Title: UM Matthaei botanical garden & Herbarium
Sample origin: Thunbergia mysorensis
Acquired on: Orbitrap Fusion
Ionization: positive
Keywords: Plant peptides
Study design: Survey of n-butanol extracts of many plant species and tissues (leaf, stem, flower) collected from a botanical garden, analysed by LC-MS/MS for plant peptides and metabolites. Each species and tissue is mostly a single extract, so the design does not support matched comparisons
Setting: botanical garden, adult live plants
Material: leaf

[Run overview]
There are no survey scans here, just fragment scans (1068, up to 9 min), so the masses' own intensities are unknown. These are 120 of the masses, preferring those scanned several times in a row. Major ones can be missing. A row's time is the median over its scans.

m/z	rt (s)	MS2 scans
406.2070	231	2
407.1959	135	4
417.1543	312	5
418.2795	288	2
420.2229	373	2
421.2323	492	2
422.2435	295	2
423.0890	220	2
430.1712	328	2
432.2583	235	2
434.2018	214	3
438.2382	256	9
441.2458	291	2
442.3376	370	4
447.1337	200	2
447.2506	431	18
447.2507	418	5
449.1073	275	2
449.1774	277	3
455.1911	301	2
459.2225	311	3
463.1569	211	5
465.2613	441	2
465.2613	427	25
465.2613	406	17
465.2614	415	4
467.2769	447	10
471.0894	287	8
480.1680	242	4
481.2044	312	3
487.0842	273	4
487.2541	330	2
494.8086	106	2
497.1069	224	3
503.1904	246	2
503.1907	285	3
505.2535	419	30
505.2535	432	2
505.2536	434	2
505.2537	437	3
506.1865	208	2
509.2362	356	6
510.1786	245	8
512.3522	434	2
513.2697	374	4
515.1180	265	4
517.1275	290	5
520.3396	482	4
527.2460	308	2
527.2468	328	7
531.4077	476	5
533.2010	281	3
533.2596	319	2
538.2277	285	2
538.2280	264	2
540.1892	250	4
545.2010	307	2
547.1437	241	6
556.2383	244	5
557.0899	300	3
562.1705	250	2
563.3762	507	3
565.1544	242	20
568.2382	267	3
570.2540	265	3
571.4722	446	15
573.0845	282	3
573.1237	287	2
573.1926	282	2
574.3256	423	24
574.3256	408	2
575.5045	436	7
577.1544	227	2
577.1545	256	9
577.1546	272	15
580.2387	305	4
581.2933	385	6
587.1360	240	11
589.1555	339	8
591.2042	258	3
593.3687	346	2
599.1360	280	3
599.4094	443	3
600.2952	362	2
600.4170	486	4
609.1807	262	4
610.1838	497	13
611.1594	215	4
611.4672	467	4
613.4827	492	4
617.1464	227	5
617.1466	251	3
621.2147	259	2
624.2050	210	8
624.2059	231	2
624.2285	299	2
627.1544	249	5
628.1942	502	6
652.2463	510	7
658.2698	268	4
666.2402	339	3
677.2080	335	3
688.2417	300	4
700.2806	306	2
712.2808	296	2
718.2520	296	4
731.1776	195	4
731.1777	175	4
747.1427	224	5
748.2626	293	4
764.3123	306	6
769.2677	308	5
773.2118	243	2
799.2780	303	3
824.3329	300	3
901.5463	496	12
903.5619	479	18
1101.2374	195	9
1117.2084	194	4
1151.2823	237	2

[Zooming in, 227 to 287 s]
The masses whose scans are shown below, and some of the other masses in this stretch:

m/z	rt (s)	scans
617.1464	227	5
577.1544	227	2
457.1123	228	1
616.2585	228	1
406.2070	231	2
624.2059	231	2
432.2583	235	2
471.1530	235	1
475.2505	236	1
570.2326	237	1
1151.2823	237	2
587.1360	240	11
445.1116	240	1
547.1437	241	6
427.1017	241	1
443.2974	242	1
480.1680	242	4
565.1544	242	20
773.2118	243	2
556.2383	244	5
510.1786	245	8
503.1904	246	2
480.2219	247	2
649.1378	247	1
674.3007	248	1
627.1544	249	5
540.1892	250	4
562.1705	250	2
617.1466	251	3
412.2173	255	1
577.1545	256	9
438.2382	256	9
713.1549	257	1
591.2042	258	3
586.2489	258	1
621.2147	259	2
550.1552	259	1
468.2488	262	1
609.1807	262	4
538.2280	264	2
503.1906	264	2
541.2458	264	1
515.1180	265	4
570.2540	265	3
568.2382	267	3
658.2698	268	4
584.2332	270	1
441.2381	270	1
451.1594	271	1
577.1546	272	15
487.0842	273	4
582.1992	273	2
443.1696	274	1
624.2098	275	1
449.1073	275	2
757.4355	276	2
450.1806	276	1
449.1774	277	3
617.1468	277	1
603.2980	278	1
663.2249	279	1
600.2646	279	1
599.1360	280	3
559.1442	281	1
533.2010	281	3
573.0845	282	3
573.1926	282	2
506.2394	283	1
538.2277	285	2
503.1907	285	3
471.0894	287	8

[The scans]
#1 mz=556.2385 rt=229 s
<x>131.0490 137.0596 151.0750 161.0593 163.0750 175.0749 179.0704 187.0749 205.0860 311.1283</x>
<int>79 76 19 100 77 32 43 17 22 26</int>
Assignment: [M+NH4]+ of C26H34O12; a weak lead is COc1cc(C(OC2OC(CO)C(O)C(O)C2O)C(CO)Oc2ccc(C=CCO)cc2OC)ccc1O or something close to it.
Peaks: 205.0860 = C12H13O3+; 187.0749 = C12H11O2+; 179.0704 = C10H11O3+; 175.0749 = C11H11O2+; 163.0750 = C10H11O2+; 161.0593 = C10H9O2+; 151.0750 = C9H11O2+; 137.0596 = C8H9O2+; 131.0490 = C9H7O+

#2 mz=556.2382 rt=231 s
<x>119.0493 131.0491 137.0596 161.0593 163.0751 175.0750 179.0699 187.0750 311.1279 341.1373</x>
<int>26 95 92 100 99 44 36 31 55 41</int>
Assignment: [M+NH4]+ of C26H34O12; a weak lead is COc1cc(C(OC2OC(CO)C(O)C(O)C2O)C(CO)Oc2ccc(C=CCO)cc2OC)ccc1O or something close to it.
Peaks: 187.0750 = C12H11O2+; 179.0699 = C10H11O3+; 175.0750 = C11H11O2+; 163.0751 = C10H11O2+; 161.0593 = C10H9O2+; 137.0596 = C8H9O2+; 131.0491 = C9H7O+; 119.0493 = C8H7O+

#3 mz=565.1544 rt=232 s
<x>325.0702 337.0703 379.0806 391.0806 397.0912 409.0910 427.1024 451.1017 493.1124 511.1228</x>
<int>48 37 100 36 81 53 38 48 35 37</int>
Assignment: The ion is C26H29O14+. Likely class: Flavonoids.
Peaks: 511.1228 = C26H23O11+; 493.1124 = C26H21O10+; 451.1017 = C24H19O9+; 427.1024 = C22H19O9+; 397.0912 = C21H17O8+; 337.0703 = C19H13O6+; 325.0702 = C18H13O6+

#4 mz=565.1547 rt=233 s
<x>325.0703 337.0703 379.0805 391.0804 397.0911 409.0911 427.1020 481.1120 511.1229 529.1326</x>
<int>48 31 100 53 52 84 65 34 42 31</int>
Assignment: The ion is C26H29O14+.
Peaks: 529.1326 = C26H25O12+; 511.1229 = C26H23O11+; 481.1120 = C25H21O10+; 427.1020 = C22H19O9+; 397.0911 = C21H17O8+; 337.0703 = C19H13O6+; 325.0703 = C18H13O6+

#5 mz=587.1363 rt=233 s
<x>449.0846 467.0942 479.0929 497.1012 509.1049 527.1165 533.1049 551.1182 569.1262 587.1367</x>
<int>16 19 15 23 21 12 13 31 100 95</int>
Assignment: [M+Na]+ of C26H28O14; best candidate, uncertain: Schaftoside, O=c1cc(-c2ccc(O)cc2)oc2c(C3OCC(O)C(O)C3O)c(O)c(C3OC(CO)C(O)C(O)C3O)c(O)c12.
Ranked candidates for C26H28O14 [M+Na]+: Schaftoside, O=c1cc(-c2ccc(O)cc2)oc2c(C3OCC(O)C(O)C3O)c(O)c(C3OC(CO)C(O)C(O)C3O)c(O)c12 0.61; Isoschaftoside, O=c1cc(-c2ccc(O)cc2)oc2c(C3OC(CO)C(O)C(O)C3O)c(O)c(C3OCC(O)C(O)C3O)c(O)c12 0.11; COc1ccc(-c2cc(=O)c3c(O)c(C4OCC(O)C(O)C4O)c(O)c(C4OCC(O)C(O)C4O)c3o2)cc1O 0.03; something else 0.25
Peaks: 587.1367 = C26H28NaO14+ (precursor); 569.1262 = C26H26NaO13+; 527.1165 = C24H24NaO12+; 509.1049 = C24H22NaO11+; 467.0942 = C22H20NaO10+; 449.0846 = C22H18NaO9+

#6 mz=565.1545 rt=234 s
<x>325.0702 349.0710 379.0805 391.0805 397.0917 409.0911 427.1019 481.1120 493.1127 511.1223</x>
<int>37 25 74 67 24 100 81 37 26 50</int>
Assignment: Elutes with scan 5, and together they fit one molecule, C26H28O14, as [M+Na]+ there and [M+H]+ here. The ion is then C26H29O14+.

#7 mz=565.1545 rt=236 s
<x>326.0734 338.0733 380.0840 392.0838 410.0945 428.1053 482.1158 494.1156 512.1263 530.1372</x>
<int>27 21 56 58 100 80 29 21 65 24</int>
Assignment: Comes out with scan 5, and together they fit one molecule, C26H28O14, as [M+Na]+ there and [M+H]+ here. That would make the ion C26H29O14+.

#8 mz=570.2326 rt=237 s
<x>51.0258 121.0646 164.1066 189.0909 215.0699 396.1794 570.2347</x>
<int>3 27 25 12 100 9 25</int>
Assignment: Ranked ion formulas (unconfirmed): C30H36NO10+ 0.81. Assuming C30H36NO10+: assigned ions: 396.1794 C23H26NO5+, 215.0699 C13H11O3+, 189.0909 C12H13O2+, 164.1066 C10H14NO+, 121.0646 C8H9O+. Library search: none.

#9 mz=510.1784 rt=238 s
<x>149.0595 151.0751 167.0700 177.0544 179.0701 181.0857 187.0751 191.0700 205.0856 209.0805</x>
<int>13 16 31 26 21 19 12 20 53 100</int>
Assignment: Ion formula probably C24H32NO9S+.
Peaks: 209.0805 = C11H13O4+; 205.0856 = C12H13O3+; 191.0700 = C11H11O3+; 187.0751 = C12H11O2+; 181.0857 = C10H13O3+; 179.0701 = C10H11O3+; 177.0544 = C10H9O3+; 167.0700 = C9H11O3+; 151.0751 = C9H11O2+; 149.0595 = C9H9O2+

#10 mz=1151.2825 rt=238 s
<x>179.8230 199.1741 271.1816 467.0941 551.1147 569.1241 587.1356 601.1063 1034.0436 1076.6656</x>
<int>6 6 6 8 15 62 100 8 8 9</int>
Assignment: Elutes with scan 5, and the two masses fit one molecule, C26H28O14, as [M+Na]+ there and [2M+Na]+ here. So this ion is probably C52H56NaO28+.

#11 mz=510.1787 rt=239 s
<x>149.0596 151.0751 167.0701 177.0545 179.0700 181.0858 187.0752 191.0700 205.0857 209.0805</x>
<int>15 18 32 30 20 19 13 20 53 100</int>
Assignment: Ion formula probably C24H32NO9S+.
Peaks: 209.0805 = C11H13O4+; 205.0857 = C12H13O3+; 191.0700 = C11H11O3+; 187.0752 = C12H11O2+; 181.0858 = C10H13O3+; 179.0700 = C10H11O3+; 177.0545 = C10H9O3+; 167.0701 = C9H11O3+; 151.0751 = C9H11O2+; 149.0596 = C9H9O2+

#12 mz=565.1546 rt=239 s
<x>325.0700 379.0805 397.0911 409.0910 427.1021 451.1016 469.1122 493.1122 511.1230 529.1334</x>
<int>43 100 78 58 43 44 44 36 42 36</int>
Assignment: Appears at about the same time as scan 5, and together they fit one molecule, C26H28O14, as [M+Na]+ there and [M+H]+ here. The ion is then C26H29O14+.
Peaks: 529.1334 = C26H25O12+; 511.1230 = C26H23O11+; 493.1122 = C26H21O10+; 469.1122 = C24H21O10+; 451.1016 = C24H19O9+; 427.1021 = C22H19O9+; 397.0911 = C21H17O8+; 325.0700 = C18H13O6+

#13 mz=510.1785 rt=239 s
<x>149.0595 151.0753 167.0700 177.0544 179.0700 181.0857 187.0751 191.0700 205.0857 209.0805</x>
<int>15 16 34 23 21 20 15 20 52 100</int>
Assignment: Ion formula probably C24H32NO9S+.
Peaks: 209.0805 = C11H13O4+; 205.0857 = C12H13O3+; 191.0700 = C11H11O3+; 187.0751 = C12H11O2+; 181.0857 = C10H13O3+; 179.0700 = C10H11O3+; 177.0544 = C10H9O3+; 167.0700 = C9H11O3+; 151.0753 = C9H11O2+; 149.0595 = C9H9O2+

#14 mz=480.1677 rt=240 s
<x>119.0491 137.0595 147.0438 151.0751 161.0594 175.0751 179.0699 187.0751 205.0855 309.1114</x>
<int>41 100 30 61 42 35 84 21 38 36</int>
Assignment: Ion formula probably C23H30NO8S+.
Peaks: 309.1114 = C19H17O4+; 205.0855 = C12H13O3+; 187.0751 = C12H11O2+; 179.0699 = C10H11O3+; 175.0751 = C11H11O2+; 161.0594 = C10H9O2+; 151.0751 = C9H11O2+; 147.0438 = C9H7O2+; 137.0595 = C8H9O2+; 119.0491 = C8H7O+

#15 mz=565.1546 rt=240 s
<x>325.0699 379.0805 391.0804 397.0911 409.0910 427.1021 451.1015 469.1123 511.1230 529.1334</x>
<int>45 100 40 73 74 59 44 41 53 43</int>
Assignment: Comes out with scan 5, and the two masses fit one molecule, C26H28O14, as [M+Na]+ there and [M+H]+ here. So this ion is probably C26H29O14+.
Peaks: 529.1334 = C26H25O12+; 511.1230 = C26H23O11+; 469.1123 = C24H21O10+; 451.1015 = C24H19O9+; 427.1021 = C22H19O9+; 397.0911 = C21H17O8+; 325.0699 = C18H13O6+

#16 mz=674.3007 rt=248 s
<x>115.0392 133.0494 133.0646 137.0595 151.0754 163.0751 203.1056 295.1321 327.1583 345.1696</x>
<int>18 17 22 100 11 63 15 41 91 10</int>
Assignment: Level 3: related to the [M+NH4]+ ion of Secoisolariciresinol diglucoside, COc1cc(CC(COC2OC(CO)C(O)C(O)C2O)C(COC2OC(CO)C(O)C(O)C2O)Cc2ccc(O)c(OC)c2)ccc1O, with -CH2O (-30.0106 Da). Likely C31H44O15, observed as [M+NH4]+. Treat the relationship as a lead only.
Peaks: 345.1696 = C20H25O5+; 327.1583 = C20H23O4+; 295.1321 = C19H19O3+; 163.0751 = C10H11O2+; 151.0754 = C9H11O2+; 137.0595 = C8H9O2+; 133.0646 = C9H9O+; 115.0392 = C5H7O3+

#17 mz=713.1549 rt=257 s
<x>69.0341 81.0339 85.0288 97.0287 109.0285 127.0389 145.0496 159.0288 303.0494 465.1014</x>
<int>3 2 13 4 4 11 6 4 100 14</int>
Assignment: Likely formula C30H32O20 ([M+H]+, ion C30H33O20+). Likely class: Flavonoids.
Ranked candidates for C30H32O20 [M+H]+: O=C(O)CC(=O)OCC1OC(Oc2c(-c3ccc(OC4OC(CO)C(O)C(O)C4O)c(O)c3)oc3cc(O)cc(O)c3c2=O)C(O)C(O)C1O 0.13; O=C(O)CC(=O)OCC1OC(OCC2OC(Oc3c(-c4ccc(O)c(O)c4)oc4cc(O)cc(O)c4c3=O)C(O)C(O)C2O)C(O)C(O)C1O (in silico) 0.11; O=C(O)CC(=O)OCC1OC(Oc2c(-c3ccc(O)c(OC4OC(CO)C(O)C(O)C4O)c3)oc3cc(O)cc(O)c3c2=O)C(O)C(O)C1O (in silico) 0.03; something else 0.73
Peaks: 465.1014 = C21H21O12+; 303.0494 = C15H11O7+; 159.0288 = C6H7O5+; 145.0496 = C6H9O4+; 127.0389 = C6H7O3+; 109.0285 = C6H5O2+; 97.0287 = C5H5O2+; 85.0288 = C4H5O2+

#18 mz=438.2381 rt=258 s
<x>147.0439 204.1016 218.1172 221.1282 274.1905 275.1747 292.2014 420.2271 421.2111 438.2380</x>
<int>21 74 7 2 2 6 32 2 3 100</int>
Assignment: Formula C25H31N3O4, ion [M+H]+. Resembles Dicoumaroyl Spermidine (O=C(C=Cc1ccc(O)cc1)NCCCCNCCCNC(=O)C=Cc1ccc(O)cc1) but not peak for peak; possibly an isomer.
Peaks: 438.2380 = C25H32N3O4+ (precursor); 421.2111 = C25H29N2O4+; 420.2271 = C25H30N3O3+; 292.2014 = C16H26N3O2+; 275.1747 = C16H23N2O2+; 221.1282 = C12H17N2O2+; 204.1016 = C12H14NO2+; 147.0439 = C9H7O2+

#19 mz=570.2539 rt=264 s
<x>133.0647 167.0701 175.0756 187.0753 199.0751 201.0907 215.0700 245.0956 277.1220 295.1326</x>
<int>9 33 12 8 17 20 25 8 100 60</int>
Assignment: Likely formula C27H36O12 ([M+NH4]+, ion C27H40NO12+).
Peaks: 295.1326 = C19H19O3+; 277.1220 = C19H17O2+; 245.0956 = C18H13O+; 215.0700 = C13H11O3+; 201.0907 = C13H13O2+; 199.0751 = C13H11O2+; 187.0753 = C12H11O2+; 175.0756 = C11H11O2+; 167.0701 = C9H11O3+; 133.0647 = C9H9O+

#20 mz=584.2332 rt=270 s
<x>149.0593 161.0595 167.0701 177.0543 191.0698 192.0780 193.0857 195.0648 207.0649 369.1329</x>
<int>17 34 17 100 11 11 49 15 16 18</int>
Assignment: Likely formula C27H34O13 ([M+NH4]+, ion C27H38NO13+). Likely class: Benzodioxanes.
Ranked candidates for C27H34O13 [M+NH4]+: COc1cc(C=CCO)cc2c1OC(CO)C(c1cc(OC)c(OC3OC(CO)C(O)C(O)C3O)c(OC)c1)O2 (in silico) 0.15; something else 0.85
Peaks: 207.0649 = C11H11O4+; 195.0648 = C10H11O4+; 193.0857 = C11H13O3+; 192.0780 = C11H12O3+•; 191.0698 = C11H11O3+; 177.0543 = C10H9O3+; 167.0701 = C9H11O3+; 161.0595 = C10H9O2+; 149.0593 = C9H9O2+

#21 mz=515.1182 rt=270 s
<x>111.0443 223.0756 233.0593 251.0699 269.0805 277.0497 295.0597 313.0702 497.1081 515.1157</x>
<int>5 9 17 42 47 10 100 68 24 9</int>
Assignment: The ion is C25H23O12+.
Peaks: 515.1157 = C25H23O12+ (precursor); 497.1081 = C25H21O11+; 313.0702 = C17H13O6+; 295.0597 = C17H11O5+; 277.0497 = C17H9O4+; 269.0805 = C16H13O4+; 251.0699 = C16H11O3+; 233.0593 = C16H9O2+; 223.0756 = C15H11O2+; 111.0443 = C6H7O2+

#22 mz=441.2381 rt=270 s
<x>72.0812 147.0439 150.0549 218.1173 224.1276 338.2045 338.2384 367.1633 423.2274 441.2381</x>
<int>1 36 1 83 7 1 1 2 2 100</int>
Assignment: Likely formula C25H32N2O5 ([M+H]+, ion C25H33N2O5+).
Peaks: 441.2381 = C25H33N2O5+ (precursor); 224.1276 = C12H18NO3+; 218.1173 = C13H16NO2+; 147.0439 = C9H7O2+

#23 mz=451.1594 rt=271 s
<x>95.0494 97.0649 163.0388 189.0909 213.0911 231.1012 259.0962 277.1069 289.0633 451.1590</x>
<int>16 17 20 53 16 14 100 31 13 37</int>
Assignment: The ion is C22H27O10+.
Peaks: 451.1590 = C22H27O10+ (precursor); 277.1069 = C15H17O5+; 259.0962 = C15H15O4+; 231.1012 = C14H15O3+; 213.0911 = C14H13O2+; 189.0909 = C12H13O2+; 163.0388 = C9H7O3+; 97.0649 = C6H9O+; 95.0494 = C6H7O+

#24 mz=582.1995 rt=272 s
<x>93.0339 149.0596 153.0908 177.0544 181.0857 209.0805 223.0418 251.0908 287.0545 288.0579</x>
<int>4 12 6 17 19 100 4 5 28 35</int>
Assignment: Ranked ion formulas (unconfirmed): C27H36NO11S+ 0.20. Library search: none.

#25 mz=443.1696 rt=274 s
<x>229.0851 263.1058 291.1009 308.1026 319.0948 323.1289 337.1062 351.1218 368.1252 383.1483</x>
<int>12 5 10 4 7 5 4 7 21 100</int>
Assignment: The ion is C24H27O8+.
Peaks: 383.1483 = C22H23O6+; 368.1252 = C21H20O6+•; 351.1218 = C21H19O5+; 337.1062 = C20H17O5+; 323.1289 = C20H19O4+; 291.1009 = C19H15O3+; 263.1058 = C18H15O2+; 229.0851 = C14H13O3+

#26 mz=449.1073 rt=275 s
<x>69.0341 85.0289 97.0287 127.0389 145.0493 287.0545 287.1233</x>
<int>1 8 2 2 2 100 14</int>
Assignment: C21H20O11, seen as [M+H]+. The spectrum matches Kaempferol-3-O-glucoside, O=c1c(OC2OC(CO)C(O)C(O)C2O)c(-c2ccc(O)cc2)oc2cc(O)cc(O)c12 (MSI level 2). Alternative with the same formula: Kaempferol-4'-glucoside (O=c1c(O)c(-c2ccc(OC3OC(CO)C(O)C(O)C3O)cc2)oc2cc(O)cc(O)c12).
Peaks: 287.0545 = C15H11O6+; 145.0493 = C6H9O4+; 127.0389 = C6H7O3+; 97.0287 = C5H5O2+; 85.0289 = C4H5O2+; 69.0341 = C4H5O+

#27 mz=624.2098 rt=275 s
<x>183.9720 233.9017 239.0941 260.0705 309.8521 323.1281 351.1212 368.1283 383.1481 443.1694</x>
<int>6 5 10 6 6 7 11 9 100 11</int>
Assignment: Ranked ion formulas (unconfirmed): C31H35N3O9P+ 0.20. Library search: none.

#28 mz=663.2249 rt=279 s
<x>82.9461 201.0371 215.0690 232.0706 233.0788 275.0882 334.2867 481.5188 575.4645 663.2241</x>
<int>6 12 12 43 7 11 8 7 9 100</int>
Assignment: Ion formula probably C30H40NaO15+.
Ranked candidates for C30H40O15 [M+Na]+: COc1cc(C2OCC3C(c4cc(OC)c(OC)c(OC)c4OC4OC(CO)C(O)C(O)C4O)OCC23)c(O)c(OC)c1OC 0.17; COc1c(O)cc(C2OCC3C(c4cc(OC5OC(CO)C(O)C(O)C5O)c(OC)c(OC)c4OC)OCC23)c(OC)c1OC 0.05; something else 0.78
Peaks: 663.2241 = C30H40NaO15+ (precursor); 275.0882 = C13H16NaO5+; 233.0788 = C11H14NaO4+; 232.0706 = C11H13NaO4+•; 201.0371 = C6H10NaO6+

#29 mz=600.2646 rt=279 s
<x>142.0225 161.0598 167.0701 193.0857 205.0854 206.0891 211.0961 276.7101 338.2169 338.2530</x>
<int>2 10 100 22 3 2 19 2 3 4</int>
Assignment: Likely formula C28H38O13 ([M+NH4]+, ion C28H42NO13+).
Ranked candidates for C28H38O13 [M+NH4]+: COc1cc(C=CCO)cc(OC)c1OC(CO)Cc1cc(OC)c(OC2OC(CO)C(O)C(O)C2O)c(OC)c1 (in silico) 0.07; COc1cc(CC(COC2OC(CO)C(O)C(O)C2O)Oc2c(OC)cc(C=CCO)cc2OC)cc(OC)c1O (in silico) 0.04; something else 0.89
Peaks: 211.0961 = C11H15O4+; 193.0857 = C11H13O3+; 167.0701 = C9H11O3+; 161.0598 = C10H9O2+

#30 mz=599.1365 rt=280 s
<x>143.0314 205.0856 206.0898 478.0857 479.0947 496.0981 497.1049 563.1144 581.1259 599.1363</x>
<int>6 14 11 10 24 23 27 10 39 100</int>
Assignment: Likely formula C27H28O14 ([M+Na]+, ion C27H28NaO14+).
Peaks: 599.1363 = C27H28NaO14+ (precursor); 581.1259 = C27H26NaO13+; 497.1049 = C23H22NaO11+; 496.0981 = C23H21NaO11+•; 479.0947 = C23H20NaO10+; 478.0857 = C23H19NaO10+•; 205.0856 = C12H13O3+; 143.0314 = C4H8NaO4+

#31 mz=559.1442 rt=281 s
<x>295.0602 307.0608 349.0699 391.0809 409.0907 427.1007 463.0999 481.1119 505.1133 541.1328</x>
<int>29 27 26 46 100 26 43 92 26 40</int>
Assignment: The ion is C27H27O13+.
Peaks: 541.1328 = C27H25O12+; 505.1133 = C27H21O10+; 481.1119 = C25H21O10+; 409.0907 = C22H17O8+; 391.0809 = C22H15O7+; 349.0699 = C20H13O6+; 307.0608 = C18H11O5+; 295.0602 = C17H11O5+

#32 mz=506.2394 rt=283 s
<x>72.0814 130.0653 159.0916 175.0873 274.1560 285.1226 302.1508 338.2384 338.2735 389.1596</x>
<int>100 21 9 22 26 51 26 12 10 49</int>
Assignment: Likely formula C27H31N5O5 ([M+H]+, ion C27H32N5O5+).
Peaks: 389.1596 = C22H21N4O3+; 302.1508 = C16H20N3O3+; 285.1226 = C16H17N2O3+; 274.1560 = C15H20N3O2+; 175.0873 = C10H11N2O+; 159.0916 = C10H11N2+; 130.0653 = C9H8N+; 72.0814 = C4H10N+

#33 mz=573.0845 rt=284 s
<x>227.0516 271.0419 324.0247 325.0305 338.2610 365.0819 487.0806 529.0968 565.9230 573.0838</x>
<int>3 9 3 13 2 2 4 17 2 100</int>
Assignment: The ion is C24H22NaO15+. This scan alone may not settle the call.

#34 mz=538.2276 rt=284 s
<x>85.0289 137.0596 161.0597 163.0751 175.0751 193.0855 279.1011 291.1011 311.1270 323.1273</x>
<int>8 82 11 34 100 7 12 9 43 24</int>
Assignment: [M+NH4]+ of C26H32O11; a weak lead is COc1cc(C2Oc3c(OC)cc(C=CCO)cc3C2COC2OC(CO)C(O)C(O)C2O)ccc1O or something close to it. Likely class: 2-arylbenzofuran flavonoids.
Peaks: 311.1270 = C19H19O4+; 291.1011 = C19H15O3+; 279.1011 = C18H15O3+; 193.0855 = C11H13O3+; 175.0751 = C11H11O2+; 163.0751 = C10H11O2+; 161.0597 = C10H9O2+; 137.0596 = C8H9O2+; 85.0289 = C4H5O2+

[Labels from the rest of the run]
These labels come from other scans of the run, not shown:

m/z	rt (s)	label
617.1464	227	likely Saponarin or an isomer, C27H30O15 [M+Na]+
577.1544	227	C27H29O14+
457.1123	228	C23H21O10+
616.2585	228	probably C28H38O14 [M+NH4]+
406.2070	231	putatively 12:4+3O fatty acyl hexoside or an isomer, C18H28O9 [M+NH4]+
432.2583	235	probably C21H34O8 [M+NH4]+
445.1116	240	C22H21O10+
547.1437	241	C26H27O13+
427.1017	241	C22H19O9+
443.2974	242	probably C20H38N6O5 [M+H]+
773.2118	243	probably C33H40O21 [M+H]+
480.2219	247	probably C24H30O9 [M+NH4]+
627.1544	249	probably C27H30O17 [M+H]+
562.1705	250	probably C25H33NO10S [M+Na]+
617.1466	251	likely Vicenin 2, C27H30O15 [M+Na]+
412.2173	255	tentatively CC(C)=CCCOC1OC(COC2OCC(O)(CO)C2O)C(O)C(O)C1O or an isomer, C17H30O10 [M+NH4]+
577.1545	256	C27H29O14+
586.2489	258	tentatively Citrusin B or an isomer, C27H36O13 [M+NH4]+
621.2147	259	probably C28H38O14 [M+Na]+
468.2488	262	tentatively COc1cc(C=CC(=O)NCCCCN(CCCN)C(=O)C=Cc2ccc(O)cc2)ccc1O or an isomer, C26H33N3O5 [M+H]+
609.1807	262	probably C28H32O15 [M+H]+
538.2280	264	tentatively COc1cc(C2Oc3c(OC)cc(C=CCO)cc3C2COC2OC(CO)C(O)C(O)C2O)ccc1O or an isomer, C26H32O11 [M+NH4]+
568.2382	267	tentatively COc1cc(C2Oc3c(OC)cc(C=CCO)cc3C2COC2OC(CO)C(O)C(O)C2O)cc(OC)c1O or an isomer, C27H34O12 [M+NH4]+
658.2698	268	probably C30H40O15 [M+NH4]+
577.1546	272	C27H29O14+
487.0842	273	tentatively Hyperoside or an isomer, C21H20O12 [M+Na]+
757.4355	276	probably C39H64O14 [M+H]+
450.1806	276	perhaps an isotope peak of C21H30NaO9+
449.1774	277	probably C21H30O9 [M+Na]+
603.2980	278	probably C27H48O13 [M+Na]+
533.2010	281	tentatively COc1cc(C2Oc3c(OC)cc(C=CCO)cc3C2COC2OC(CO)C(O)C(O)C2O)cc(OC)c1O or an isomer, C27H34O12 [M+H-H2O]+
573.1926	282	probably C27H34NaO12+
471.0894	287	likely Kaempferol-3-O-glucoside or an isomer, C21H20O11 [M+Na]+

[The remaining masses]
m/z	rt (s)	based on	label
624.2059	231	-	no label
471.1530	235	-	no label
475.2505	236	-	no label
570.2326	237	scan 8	no label
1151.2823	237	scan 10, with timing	probably [2M+Na]+ of the molecule that gives 587.1360 (tentatively Schaftoside)
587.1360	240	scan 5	tentatively Schaftoside, C26H28O14 [M+Na]+
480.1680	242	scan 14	tentatively C23H30NO8S+
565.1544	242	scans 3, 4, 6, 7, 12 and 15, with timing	probably [M+H]+ of the molecule that gives 587.1360 (tentatively Schaftoside)
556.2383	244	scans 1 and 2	tentatively COc1cc(C(OC2OC(CO)C(O)C(O)C2O)C(CO)Oc2ccc(C=CCO)cc2OC)ccc1O or an isomer, C26H34O12 [M+NH4]+
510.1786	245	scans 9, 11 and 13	tentatively C24H32NO9S+
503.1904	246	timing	probably [M+H-2H2O]+ of the molecule that gives 556.2383 (C26H34O12)
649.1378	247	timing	probably [M+Na]+ of the molecule that gives 627.1544 (C27H30O17)
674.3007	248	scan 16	probably C31H44O15 [M+NH4]+
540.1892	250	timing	probably [M+H]+ of the molecule that gives 562.1705 (C25H33NO10S)
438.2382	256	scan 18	tentatively Dicoumaroyl Spermidine or an isomer, C25H31N3O4 [M+H]+
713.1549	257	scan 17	probably C30H32O20 [M+H]+
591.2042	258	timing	probably [M+Na]+ of the molecule that gives 586.2489 (tentatively Citrusin B or an isomer)
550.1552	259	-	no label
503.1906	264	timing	probably [M+H-H2O]+ of the molecule that gives 538.2280 (C26H32O11)
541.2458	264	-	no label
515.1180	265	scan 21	C25H23O12+
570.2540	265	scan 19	probably C27H36O12 [M+NH4]+
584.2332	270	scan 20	probably C27H34O13 [M+NH4]+
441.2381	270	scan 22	probably C25H32N2O5 [M+H]+
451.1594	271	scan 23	C22H27O10+
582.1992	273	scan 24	no label
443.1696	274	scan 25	C24H27O8+
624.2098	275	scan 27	no label
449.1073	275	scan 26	putatively Kaempferol-3-O-glucoside or an isomer, C21H20O11 [M+H]+
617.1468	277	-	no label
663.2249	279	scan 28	tentatively C30H40NaO15+
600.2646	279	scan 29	probably C28H38O13 [M+NH4]+
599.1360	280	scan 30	probably C27H28O14 [M+Na]+
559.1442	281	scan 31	C27H27O13+
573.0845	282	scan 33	probably C24H22NaO15+
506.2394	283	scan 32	probably C27H31N5O5 [M+H]+
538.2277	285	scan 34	tentatively COc1cc(C2Oc3c(OC)cc(C=CCO)cc3C2COC2OC(CO)C(O)C(O)C2O)ccc1O or an isomer, C26H32O11 [M+NH4]+
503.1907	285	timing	probably [M+H-H2O]+ of the molecule that gives 538.2277 (C26H32O11)

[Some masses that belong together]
- At 240 s, 3 masses probably come from one molecule, tentatively Schaftoside (C26H28O14): 587.1360 [M+Na]+, 565.1544 [M+H]+ and 1151.2823 [2M+Na]+.
- At 244 s, 2 masses probably come from one molecule, tentatively COc1cc(C(OC2OC(CO)C(O)C(O)C2O)C(CO)Oc2ccc(C=CCO)cc2OC)ccc1O or an isomer (C26H34O12): 556.2383 [M+NH4]+ and 503.1904 [M+H-2H2O]+.
- At 249 s, 2 masses probably come from one molecule, C27H30O17: 627.1544 [M+H]+ and 649.1378 [M+Na]+.
- At 250 s, 2 masses probably come from one molecule, C25H33NO10S: 562.1705 [M+Na]+ and 540.1892 [M+H]+.
- At 258 s, 2 masses probably come from one molecule, tentatively Citrusin B or an isomer (C27H36O13): 586.2489 [M+NH4]+ and 591.2042 [M+Na]+.
- At 264 s, 2 masses probably come from one molecule, tentatively COc1cc(C2Oc3c(OC)cc(C=CCO)cc3C2COC2OC(CO)C(O)C(O)C2O)ccc1O or an isomer (C26H32O11): 538.2280 [M+NH4]+ and 503.1906 [M+H-H2O]+.
- At 285 s, 2 masses probably come from one molecule, tentatively COc1cc(C2Oc3c(OC)cc(C=CCO)cc3C2COC2OC(CO)C(O)C(O)C2O)ccc1O or an isomer (C26H32O11): 538.2277 [M+NH4]+ and 503.1907 [M+H-H2O]+.